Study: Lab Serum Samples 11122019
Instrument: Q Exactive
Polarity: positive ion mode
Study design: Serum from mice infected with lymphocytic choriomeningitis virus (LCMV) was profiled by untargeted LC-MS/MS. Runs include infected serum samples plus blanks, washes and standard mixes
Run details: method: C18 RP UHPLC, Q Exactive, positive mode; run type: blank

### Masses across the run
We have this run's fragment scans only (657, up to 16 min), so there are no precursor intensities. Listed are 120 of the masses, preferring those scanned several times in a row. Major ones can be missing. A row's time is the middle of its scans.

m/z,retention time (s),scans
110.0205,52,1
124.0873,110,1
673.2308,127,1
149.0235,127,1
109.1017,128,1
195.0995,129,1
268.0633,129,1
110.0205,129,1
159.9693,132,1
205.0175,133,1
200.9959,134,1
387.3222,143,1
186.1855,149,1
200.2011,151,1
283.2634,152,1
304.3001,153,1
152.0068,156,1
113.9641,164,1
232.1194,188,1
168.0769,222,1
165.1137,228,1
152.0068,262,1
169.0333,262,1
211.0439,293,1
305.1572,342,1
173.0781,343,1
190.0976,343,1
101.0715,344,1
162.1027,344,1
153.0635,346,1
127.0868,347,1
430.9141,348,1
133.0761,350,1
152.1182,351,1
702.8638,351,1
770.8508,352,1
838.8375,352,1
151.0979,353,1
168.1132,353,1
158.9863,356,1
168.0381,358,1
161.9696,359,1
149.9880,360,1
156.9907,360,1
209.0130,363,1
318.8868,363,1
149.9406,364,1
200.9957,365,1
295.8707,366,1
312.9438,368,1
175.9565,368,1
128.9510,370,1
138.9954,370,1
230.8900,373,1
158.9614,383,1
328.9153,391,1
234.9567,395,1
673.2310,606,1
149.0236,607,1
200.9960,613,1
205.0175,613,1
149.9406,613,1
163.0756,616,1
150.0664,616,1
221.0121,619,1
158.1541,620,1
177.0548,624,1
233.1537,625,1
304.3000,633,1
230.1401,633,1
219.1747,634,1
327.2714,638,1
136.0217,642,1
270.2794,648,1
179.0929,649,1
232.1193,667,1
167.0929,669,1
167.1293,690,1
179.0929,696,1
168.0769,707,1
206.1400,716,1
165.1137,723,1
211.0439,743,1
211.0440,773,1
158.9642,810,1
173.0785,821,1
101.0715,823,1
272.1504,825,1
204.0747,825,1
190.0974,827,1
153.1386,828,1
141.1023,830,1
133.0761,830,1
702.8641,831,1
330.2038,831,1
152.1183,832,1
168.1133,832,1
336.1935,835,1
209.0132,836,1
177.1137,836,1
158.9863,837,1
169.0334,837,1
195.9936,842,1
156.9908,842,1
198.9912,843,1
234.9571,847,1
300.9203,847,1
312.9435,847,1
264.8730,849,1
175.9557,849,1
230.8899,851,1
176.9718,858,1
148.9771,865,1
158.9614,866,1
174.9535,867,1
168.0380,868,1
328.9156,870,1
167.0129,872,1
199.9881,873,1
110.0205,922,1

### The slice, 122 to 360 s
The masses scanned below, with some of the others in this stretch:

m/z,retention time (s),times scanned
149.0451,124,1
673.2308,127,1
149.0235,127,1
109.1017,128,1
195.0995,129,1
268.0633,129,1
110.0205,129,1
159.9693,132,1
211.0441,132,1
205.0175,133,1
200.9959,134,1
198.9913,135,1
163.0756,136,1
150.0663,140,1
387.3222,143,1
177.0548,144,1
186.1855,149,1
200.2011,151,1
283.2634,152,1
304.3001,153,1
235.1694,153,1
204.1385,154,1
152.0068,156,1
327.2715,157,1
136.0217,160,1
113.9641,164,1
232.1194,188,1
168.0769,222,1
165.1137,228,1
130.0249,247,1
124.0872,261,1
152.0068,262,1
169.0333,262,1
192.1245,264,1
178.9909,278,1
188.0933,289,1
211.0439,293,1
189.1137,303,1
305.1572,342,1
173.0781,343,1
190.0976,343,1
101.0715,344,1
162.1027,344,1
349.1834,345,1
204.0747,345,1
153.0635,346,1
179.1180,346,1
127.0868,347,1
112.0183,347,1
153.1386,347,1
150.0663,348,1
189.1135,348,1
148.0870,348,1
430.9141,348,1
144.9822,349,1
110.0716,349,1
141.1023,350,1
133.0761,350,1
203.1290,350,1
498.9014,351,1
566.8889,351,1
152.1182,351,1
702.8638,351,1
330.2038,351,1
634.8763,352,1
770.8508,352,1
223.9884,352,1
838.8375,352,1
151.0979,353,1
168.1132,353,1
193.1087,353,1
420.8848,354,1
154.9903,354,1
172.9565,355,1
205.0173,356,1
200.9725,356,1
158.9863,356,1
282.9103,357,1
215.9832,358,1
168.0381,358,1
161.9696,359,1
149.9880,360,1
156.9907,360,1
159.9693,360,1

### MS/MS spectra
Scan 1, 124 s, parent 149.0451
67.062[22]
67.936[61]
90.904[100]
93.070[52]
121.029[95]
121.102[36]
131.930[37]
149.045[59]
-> Unknown.

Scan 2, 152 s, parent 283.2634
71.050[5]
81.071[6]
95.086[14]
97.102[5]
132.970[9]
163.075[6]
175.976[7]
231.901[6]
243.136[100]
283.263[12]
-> Tentative composition C18H35O2+. This spectrum alone may not be enough to confirm it. Much of the strong signal is not assigned to this ion.

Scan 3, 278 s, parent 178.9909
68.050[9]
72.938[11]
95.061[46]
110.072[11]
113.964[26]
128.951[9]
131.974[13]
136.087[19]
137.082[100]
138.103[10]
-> No confident match or formula.

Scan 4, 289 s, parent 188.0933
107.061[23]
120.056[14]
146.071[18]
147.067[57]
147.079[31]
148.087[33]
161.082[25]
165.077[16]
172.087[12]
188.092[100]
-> Precursor loses HCN to 161.082. Small ions: 120.056 C6H6N3+, 107.061 C6H7N2+.

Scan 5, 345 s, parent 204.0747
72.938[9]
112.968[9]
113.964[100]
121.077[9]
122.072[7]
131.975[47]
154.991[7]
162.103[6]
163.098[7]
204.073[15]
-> Tentative composition C8H11N3NaO2+. Another ion of the same compound would help confirm this. Much of the strong signal is not assigned to this ion.

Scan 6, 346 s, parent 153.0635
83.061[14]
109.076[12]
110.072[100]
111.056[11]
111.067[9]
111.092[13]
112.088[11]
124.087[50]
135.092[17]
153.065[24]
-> Small ions: 111.067 C4H7N4+, 111.056 C5H7N2O+, 83.061 C4H7N2+.

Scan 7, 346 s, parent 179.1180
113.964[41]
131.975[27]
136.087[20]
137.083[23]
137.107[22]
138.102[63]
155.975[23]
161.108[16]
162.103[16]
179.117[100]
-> Precursor loses H2O to 161.108, C2H2O to 137.107. Small ions: 161.108 C10H13N2+, 137.083 C6H9N4+, 136.087 C7H10N3+.

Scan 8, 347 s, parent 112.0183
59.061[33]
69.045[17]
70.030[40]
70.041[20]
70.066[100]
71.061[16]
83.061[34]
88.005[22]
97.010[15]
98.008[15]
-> No confident match or formula.

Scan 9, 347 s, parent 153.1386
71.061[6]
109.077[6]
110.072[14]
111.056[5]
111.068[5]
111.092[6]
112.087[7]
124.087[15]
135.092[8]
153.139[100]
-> Tentative composition C9H17N2+. A better scan would help confirm this.

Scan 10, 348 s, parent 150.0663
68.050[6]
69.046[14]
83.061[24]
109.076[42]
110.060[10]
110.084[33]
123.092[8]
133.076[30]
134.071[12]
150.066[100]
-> Tentative composition C7H8N3O+.

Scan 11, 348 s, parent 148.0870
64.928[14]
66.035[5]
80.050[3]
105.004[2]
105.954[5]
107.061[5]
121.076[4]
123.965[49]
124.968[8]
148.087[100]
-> Tentative composition C8H10N3+.

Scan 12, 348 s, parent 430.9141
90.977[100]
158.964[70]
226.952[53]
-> Reads as salt cluster ion.

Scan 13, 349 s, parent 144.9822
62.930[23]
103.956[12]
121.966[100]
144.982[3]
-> Reads as inorganic or metal-containing ion.

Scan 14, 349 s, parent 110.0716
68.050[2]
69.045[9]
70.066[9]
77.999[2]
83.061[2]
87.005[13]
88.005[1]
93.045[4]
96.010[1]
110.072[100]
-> The ion is C5H8N3+.
Peaks: m/z 68.050 C4H6N+ loss of CH2N2; m/z 69.045 C3H5N2+ loss of C2H3N; m/z 70.066 C4H8N+ loss of CN2; m/z 83.061 C4H7N2+ loss of HCN; m/z 93.045 C5H5N2+ loss of NH3; m/z 110.072 precursor

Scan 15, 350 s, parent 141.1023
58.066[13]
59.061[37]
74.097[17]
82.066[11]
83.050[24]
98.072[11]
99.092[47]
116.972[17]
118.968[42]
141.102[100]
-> Likely formula C7H12N2O ([M+H]+, ion C7H13N2O+).
Peaks: m/z 58.066 C3H8N+ loss of C4H5NO; m/z 59.061 C2H7N2+ loss of C5H6O; m/z 74.097 C4H12N+ loss of C3HNO; m/z 82.066 C5H8N+ loss of C2H5NO; m/z 83.050 C5H7O+ loss of C2H6N2; m/z 99.092 C5H11N2+ loss of C2H2O; m/z 141.102 precursor

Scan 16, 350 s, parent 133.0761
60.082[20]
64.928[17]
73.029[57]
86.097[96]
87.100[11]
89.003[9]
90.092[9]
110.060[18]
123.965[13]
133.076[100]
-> Tentative composition C8H9N2+. This spectrum alone may not be enough to confirm it. Much of the strong signal is not assigned to this ion.

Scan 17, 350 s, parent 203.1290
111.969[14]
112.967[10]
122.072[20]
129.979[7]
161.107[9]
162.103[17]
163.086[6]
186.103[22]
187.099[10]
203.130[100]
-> Tentative composition C11H15N4+. Another ion of the same compound would help confirm this.
Peaks: m/z 122.072 C6H8N3+ loss of C5H7N; m/z 161.107 C10H13N2+ loss of CH2N2; m/z 162.103 C9H12N3+ loss of C2H3N; m/z 186.103 C11H12N3+ loss of NH3; m/z 187.099 C10H11N4+ loss of CH4; m/z 203.130 precursor

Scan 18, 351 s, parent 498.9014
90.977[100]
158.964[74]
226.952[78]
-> Reads as salt cluster ion.

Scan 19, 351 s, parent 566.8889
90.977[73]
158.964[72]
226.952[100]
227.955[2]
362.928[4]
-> Reads as salt cluster ion.

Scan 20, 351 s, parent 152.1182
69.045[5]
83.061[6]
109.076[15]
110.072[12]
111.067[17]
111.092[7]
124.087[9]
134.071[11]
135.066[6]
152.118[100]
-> Tentative composition C8H14N3+.
Peaks: m/z 69.045 C3H5N2+ loss of C5H9N; m/z 83.061 C4H7N2+ loss of C4H7N; m/z 109.076 C6H9N2+ loss of C2H5N; m/z 110.072 C5H8N3+ loss of C3H6; m/z 111.092 C6H11N2+ loss of C2H3N; m/z 124.087 C6H10N3+ loss of C2H4; m/z 152.118 precursor

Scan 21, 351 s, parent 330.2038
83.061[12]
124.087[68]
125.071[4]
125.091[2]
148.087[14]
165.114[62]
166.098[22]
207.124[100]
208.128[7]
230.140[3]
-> Small ions: 124.087 C6H10N3+, 83.061 C4H7N2+.

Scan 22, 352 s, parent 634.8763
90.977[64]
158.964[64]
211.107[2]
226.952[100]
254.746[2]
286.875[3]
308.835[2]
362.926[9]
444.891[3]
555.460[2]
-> Reads as salt cluster ion.

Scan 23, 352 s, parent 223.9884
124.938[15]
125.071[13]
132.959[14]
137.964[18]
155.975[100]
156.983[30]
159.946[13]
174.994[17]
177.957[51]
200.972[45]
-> Reads as inorganic or metal-containing ion.

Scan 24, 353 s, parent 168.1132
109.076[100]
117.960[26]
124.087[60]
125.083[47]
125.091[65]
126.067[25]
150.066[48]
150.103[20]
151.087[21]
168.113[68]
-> Likely formula C8H13N3O ([M+H]+, ion C8H14N3O+).
Peaks: m/z 109.076 C6H9N2+ loss of C2H5NO; m/z 124.087 C6H10N3+ loss of C2H4O; m/z 126.067 C5H8N3O+ loss of C3H6; m/z 150.103 C8H12N3+ loss of H2O; m/z 151.087 C8H11N2O+ loss of NH3; m/z 168.113 precursor

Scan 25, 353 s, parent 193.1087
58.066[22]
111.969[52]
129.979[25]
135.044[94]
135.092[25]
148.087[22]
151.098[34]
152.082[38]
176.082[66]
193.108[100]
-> The ion is C9H13N4O+. Another ion of the same compound would help confirm this.
Peaks: m/z 58.066 C3H8N+; m/z 135.092 C8H11N2+ loss of CH2N2O; m/z 148.087 C8H10N3+ loss of CH3NO; m/z 151.098 C7H11N4+ loss of C2H2O; m/z 152.082 C7H10N3O+ loss of C2H3N; m/z 176.082 C9H10N3O+ loss of NH3; m/z 193.108 precursor

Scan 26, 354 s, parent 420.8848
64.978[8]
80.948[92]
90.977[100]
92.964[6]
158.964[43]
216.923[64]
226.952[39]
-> Reads as inorganic or metal-containing ion.

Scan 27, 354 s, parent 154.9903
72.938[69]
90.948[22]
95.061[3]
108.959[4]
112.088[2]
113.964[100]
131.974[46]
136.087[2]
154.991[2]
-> Reads as inorganic or metal-containing ion.

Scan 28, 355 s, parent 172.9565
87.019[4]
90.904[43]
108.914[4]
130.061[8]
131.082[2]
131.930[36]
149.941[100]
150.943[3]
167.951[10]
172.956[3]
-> Reads as inorganic or metal-containing ion.

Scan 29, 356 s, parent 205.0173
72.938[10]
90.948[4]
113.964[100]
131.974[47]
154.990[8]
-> Reads as inorganic or metal-containing ion.

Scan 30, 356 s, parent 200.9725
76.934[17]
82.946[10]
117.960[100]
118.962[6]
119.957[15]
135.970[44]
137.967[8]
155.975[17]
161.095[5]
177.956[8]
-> Reads as inorganic or metal-containing ion.

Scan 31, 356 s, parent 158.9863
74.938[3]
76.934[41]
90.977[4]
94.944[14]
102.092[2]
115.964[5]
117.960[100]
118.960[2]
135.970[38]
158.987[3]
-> Reads as inorganic or metal-containing ion.

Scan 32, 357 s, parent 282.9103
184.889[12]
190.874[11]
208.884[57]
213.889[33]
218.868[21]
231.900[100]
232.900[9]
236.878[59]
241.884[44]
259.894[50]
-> Reads as inorganic or metal-containing ion.

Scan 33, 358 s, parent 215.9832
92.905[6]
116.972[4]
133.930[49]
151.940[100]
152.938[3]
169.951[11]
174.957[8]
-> Reads as inorganic or metal-containing ion.

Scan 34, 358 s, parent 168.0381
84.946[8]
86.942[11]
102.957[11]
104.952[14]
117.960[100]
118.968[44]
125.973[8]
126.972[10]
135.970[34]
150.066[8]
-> Reads as inorganic or metal-containing ion. A better scan would help confirm this.

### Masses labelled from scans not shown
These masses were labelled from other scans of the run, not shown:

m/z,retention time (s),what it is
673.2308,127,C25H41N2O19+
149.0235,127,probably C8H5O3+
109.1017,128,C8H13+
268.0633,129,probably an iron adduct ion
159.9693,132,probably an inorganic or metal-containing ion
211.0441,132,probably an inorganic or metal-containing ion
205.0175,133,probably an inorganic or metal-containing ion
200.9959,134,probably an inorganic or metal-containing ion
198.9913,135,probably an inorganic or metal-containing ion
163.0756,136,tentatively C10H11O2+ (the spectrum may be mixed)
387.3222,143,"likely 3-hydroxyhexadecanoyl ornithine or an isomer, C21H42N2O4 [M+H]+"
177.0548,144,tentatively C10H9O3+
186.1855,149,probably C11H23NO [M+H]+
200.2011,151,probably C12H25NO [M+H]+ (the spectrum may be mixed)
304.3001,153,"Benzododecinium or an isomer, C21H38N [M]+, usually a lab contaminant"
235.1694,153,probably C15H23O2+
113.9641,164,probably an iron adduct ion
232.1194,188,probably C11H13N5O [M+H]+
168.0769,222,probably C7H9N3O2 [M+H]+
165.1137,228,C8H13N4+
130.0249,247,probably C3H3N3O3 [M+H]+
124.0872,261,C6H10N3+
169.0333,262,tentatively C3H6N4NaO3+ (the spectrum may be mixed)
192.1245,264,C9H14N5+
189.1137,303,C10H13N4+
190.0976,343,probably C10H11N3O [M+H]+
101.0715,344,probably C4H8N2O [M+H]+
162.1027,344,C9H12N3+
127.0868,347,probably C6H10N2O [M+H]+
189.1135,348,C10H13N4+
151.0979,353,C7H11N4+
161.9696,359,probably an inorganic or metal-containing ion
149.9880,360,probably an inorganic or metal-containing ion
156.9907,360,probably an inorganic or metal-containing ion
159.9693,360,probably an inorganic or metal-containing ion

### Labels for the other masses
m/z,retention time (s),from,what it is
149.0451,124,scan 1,not assigned
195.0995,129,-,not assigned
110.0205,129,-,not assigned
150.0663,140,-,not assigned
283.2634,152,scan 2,tentatively C18H35O2+ (the spectrum may be mixed)
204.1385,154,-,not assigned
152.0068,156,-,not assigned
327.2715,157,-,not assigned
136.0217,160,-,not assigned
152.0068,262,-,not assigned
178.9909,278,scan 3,not assigned
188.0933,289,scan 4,not assigned
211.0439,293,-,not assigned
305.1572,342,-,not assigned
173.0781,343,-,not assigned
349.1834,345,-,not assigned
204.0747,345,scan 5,tentatively C8H11N3NaO2+ (the spectrum may be mixed)
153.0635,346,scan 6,not assigned
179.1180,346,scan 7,not assigned
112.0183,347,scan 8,not assigned
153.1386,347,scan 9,tentatively C9H17N2+
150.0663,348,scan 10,tentatively C7H8N3O+
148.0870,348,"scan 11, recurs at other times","tentatively C8H10N3+ (perhaps background, or a peak's tail)"
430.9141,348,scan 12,probably a salt cluster ion
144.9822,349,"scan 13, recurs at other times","probably an inorganic or metal-containing ion (perhaps background, or a peak's tail)"
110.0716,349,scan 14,C5H8N3+
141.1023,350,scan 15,probably C7H12N2O [M+H]+
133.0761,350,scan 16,tentatively C8H9N2+ (the spectrum may be mixed)
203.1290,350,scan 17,tentatively C11H15N4+
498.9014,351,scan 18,probably a salt cluster ion
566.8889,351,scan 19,probably a salt cluster ion
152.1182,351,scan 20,tentatively C8H14N3+
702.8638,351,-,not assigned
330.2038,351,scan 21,not assigned
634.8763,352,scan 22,probably a salt cluster ion
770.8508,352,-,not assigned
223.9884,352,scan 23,probably an inorganic or metal-containing ion
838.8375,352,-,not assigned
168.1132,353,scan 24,probably C8H13N3O [M+H]+
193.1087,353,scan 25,probably C9H13N4O+
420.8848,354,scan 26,probably an inorganic or metal-containing ion
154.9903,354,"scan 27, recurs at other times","probably an inorganic or metal-containing ion (perhaps background, or a peak's tail)"
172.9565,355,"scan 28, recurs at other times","probably an inorganic or metal-containing ion (perhaps background, or a peak's tail)"
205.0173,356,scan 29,probably an inorganic or metal-containing ion
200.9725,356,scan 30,probably an inorganic or metal-containing ion
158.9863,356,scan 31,probably an inorganic or metal-containing ion
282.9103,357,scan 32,probably an inorganic or metal-containing ion
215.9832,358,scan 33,probably an inorganic or metal-containing ion
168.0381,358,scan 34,probably an inorganic or metal-containing ion